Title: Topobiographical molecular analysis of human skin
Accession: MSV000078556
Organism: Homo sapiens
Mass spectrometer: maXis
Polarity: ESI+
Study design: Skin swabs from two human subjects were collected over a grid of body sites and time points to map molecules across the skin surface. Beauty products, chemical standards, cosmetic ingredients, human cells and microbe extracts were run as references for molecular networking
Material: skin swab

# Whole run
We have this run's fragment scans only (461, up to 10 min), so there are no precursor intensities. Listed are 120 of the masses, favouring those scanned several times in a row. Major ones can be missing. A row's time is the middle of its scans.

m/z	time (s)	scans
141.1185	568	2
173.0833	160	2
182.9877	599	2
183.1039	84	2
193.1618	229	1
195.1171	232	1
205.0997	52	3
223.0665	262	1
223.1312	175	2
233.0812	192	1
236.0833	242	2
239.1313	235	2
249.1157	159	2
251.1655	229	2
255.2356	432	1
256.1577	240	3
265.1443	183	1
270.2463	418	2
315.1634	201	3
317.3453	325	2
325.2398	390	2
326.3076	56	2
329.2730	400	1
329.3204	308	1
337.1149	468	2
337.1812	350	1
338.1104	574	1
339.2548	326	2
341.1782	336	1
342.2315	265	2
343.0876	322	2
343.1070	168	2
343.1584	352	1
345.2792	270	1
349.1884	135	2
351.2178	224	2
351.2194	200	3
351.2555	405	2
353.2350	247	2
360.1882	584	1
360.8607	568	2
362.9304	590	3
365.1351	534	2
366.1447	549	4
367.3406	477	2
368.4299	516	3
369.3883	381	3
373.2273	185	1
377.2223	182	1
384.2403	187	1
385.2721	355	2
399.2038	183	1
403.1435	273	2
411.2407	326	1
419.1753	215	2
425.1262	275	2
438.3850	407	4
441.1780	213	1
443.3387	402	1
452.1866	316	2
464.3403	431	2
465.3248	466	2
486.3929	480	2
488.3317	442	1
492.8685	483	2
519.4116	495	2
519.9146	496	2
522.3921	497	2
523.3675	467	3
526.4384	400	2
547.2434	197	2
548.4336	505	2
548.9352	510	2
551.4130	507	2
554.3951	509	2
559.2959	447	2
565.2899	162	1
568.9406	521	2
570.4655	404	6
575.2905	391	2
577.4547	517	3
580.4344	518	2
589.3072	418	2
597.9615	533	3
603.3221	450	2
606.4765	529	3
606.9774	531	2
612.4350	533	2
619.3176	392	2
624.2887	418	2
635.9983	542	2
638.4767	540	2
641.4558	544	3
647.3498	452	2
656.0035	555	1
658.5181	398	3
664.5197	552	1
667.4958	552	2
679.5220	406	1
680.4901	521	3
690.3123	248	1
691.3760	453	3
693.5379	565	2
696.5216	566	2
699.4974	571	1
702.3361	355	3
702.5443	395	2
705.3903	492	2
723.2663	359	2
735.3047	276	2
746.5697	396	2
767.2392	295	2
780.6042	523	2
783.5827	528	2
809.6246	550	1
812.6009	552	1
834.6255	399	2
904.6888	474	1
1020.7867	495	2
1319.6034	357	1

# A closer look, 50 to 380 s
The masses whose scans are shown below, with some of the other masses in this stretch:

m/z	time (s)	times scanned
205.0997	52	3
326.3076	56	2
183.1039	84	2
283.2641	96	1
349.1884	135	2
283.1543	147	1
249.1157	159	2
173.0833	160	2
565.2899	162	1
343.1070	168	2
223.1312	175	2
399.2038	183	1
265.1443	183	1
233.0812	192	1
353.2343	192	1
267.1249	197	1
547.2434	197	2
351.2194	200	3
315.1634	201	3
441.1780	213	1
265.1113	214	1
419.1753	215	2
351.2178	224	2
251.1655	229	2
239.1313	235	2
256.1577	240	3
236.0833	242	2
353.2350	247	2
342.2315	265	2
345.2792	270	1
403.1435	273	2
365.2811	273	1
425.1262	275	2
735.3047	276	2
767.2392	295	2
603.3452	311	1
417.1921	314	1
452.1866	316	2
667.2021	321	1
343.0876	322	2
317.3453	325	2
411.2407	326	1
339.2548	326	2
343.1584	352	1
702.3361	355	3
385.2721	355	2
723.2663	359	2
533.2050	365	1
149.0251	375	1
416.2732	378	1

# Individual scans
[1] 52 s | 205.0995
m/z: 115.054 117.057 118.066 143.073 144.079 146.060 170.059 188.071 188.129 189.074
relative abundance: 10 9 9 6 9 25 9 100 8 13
Likely Tryptophan, NC(Cc1c[nH]c2ccccc12)C(=O)O (C11H12N2O2, [M+H]+). Estimated probability 0.80. Likely class: Indoles and derivatives.
Peaks: 115.054 C9H7+; 118.066 C8H8N+ (piece *c1c[nH]c2ccccc12); 144.079 C10H10N+; 146.060 C9H8NO+; 170.059 C11H8NO+; 188.071 C11H10NO2+
Candidates for C11H12N2O2 [M+H]+, with the chance of each: Tryptophan, NC(Cc1c[nH]c2ccccc12)C(=O)O 0.80; something else 0.20

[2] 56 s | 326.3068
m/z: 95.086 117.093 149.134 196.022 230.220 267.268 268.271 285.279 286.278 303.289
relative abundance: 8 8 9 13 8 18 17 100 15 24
Tentative composition C20H40NO2+. Estimated probability 0.84.
Peaks: 95.086 C7H11+; 267.268 C18H35O+; 285.279 C18H37O2+
Candidates for C20H36O2 [M+NH4]+, with the chance of each: Sclareol, C=CC(C)(O)CCC1C(C)(O)CCC2C(C)(C)CCCC21C 0.28; something else 0.72

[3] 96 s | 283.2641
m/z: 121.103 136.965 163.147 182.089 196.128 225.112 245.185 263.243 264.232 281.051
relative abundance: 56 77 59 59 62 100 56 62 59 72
Tentative composition C18H35O2+. Much of the strong signal is not assigned to this ion.

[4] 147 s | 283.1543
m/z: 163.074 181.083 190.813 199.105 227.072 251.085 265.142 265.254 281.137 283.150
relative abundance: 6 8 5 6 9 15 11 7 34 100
Tentative composition C15H23O5+. A better scan would help confirm this.

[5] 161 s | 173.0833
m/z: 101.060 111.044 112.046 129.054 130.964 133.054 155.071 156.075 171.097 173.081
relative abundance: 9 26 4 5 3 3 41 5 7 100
Likely formula C8H12O4 ([M+H]+, ion C8H13O4+).

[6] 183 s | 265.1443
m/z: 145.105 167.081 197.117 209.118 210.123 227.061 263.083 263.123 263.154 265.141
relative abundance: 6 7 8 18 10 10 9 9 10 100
Tentative composition C15H21O4+. A better scan would help confirm this.

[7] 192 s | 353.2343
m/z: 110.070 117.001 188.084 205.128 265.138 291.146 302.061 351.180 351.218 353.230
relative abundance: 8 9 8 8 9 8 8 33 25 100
Tentative composition C20H33O5+. A better scan would help confirm this.

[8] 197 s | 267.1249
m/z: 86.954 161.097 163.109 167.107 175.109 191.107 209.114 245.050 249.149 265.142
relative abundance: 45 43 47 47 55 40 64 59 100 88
Tentative composition C14H19O5+. A better scan would help confirm this.

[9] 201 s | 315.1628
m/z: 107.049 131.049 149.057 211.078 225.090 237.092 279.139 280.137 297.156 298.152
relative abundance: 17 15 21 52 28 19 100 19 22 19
Likely metal adduct ion. Estimated probability 0.55.

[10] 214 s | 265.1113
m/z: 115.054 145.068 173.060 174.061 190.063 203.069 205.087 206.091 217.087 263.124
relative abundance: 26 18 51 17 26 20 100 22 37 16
Likely metal adduct ion. Estimated probability 0.55.

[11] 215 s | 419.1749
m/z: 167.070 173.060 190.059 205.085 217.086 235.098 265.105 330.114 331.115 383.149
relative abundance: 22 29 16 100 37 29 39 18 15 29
Likely metal adduct ion. Estimated probability 0.55.

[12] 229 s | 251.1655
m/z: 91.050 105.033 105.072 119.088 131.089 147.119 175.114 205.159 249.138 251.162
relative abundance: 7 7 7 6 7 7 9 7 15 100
Tentative composition C15H23O3+. A better scan would help confirm this.

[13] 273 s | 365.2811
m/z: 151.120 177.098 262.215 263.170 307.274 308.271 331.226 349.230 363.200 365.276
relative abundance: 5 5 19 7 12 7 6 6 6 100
Tentatively Lauramidopropyl betaine, CCCCCCCCCCCC(=O)NCCC[N+](C)(C)CC(=O)[O-] or a related isomer (C19H38N2O3, [M+Na]+). Estimated probability 0.57.
Peaks: 151.120 C7H16N2Na+; 177.098 C8H14N2NaO+; 263.170 C13H24N2NaO2+; 307.274 C19H35N2O+; 365.276 precursor
Candidates for C19H38N2O3 [M+Na]+, with the chance of each: Lauramidopropyl betaine, CCCCCCCCCCCC(=O)NCCC[N+](C)(C)CC(=O)[O-] 0.34; something else 0.66

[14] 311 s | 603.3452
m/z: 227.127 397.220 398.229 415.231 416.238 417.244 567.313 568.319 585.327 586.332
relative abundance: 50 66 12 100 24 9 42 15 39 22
Tentative composition C30H51O12+.
Peaks: 227.127 C12H19O4+; 397.220 C21H33O7+; 415.231 C21H35O8+; 567.313 C30H47O10+; 585.327 C30H49O11+

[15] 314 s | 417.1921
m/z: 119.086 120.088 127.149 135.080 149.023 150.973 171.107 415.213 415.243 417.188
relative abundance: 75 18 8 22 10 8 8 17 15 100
Tentative composition C23H29O7+. A better scan would help confirm this. Estimated probability 0.79.
Peaks: 119.086 C9H11+; 127.149 C9H19+; 135.080 C9H11O+; 149.023 C8H5O3+; 417.188 precursor

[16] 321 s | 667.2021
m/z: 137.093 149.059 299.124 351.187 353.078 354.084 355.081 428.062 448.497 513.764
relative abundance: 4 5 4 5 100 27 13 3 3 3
Tentative composition C32H36NaO14+. A better scan would help confirm this. Estimated probability 0.69.
Peaks: 149.059 C9H9O2+; 351.187 C21H28NaO3+

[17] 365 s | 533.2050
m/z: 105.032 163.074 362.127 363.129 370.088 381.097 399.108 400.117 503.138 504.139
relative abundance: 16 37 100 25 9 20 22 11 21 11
Tentatively C#CCN(Cc1cc2c(=O)[nH]c(C)nc2cc1C)c1ccc(C(=O)NC(CCc2nn[nH]n2)C(=O)O)c(F)c1 (C26H25FN8O4, [M+H]+). A better scan would help confirm this. Estimated probability 0.65.
Peaks: 105.032 C7H5O+
Candidates for C26H25FN8O4 [M+H]+, with the chance of each: C#CCN(Cc1cc2c(=O)[nH]c(C)nc2cc1C)c1ccc(C(=O)NC(CCc2nn[nH]n2)C(=O)O)c(F)c1 0.65; something else 0.35

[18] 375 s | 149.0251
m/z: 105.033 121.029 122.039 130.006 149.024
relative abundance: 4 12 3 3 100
Tentative composition C8H5O3+. Estimated probability 0.81.
Peaks: 105.033 C7H5O+; 121.029 C7H5O2+; 149.024 precursor

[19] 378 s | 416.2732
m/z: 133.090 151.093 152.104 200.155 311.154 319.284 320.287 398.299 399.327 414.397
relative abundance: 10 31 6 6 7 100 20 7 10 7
Tentative composition C23H39NNaO4+. This ion alone may not settle the call.

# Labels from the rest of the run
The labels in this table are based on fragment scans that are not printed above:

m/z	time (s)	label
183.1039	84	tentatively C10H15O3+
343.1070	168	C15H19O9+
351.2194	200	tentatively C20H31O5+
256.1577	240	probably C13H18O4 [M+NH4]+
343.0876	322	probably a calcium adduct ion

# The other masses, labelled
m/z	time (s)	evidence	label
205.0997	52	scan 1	likely Tryptophan, C11H12N2O2 [M+H]+
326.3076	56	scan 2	tentatively C20H40NO2+
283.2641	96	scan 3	tentatively C18H35O2+ (the spectrum may be mixed)
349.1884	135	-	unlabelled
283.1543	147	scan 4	tentatively C15H23O5+
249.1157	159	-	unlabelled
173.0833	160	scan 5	probably C8H12O4 [M+H]+
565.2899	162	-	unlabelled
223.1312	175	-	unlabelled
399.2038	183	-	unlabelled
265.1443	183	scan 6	tentatively C15H21O4+
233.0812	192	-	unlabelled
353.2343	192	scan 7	tentatively C20H33O5+
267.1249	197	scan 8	tentatively C14H19O5+
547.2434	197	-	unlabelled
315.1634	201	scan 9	probably a metal adduct ion
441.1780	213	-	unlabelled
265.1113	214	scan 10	probably a metal adduct ion
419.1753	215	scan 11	probably a metal adduct ion
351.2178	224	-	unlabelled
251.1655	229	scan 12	tentatively C15H23O3+
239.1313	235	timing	probably [M+H]+ of the molecule that gives 256.1577 (C13H18O4)
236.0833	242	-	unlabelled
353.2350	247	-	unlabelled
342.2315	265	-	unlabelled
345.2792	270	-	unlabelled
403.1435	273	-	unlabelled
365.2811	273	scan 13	tentatively Lauramidopropyl betaine or an isomer, C19H38N2O3 [M+Na]+, usually a lab contaminant
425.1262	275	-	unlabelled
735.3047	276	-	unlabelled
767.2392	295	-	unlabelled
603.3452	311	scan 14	tentatively C30H51O12+
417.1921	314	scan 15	tentatively C23H29O7+
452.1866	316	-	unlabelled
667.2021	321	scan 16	tentatively C32H36NaO14+
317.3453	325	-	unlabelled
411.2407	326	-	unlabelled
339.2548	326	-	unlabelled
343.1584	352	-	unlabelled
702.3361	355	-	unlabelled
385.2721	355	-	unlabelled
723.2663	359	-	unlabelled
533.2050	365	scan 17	tentatively C#CCN(Cc1cc2c(=O)[nH]c(C)nc2cc1C)c1ccc(C(=O)NC(CCc2nn[nH]n2)C(=O)O)c(F)c1, C26H25FN8O4 [M+H]+
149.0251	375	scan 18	tentatively C8H5O3+
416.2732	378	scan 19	tentatively C23H39NNaO4+

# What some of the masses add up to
- At 240 s, 2 masses probably come from one molecule, C13H18O4: 256.1577 [M+NH4]+ and 239.1313 [M+H]+.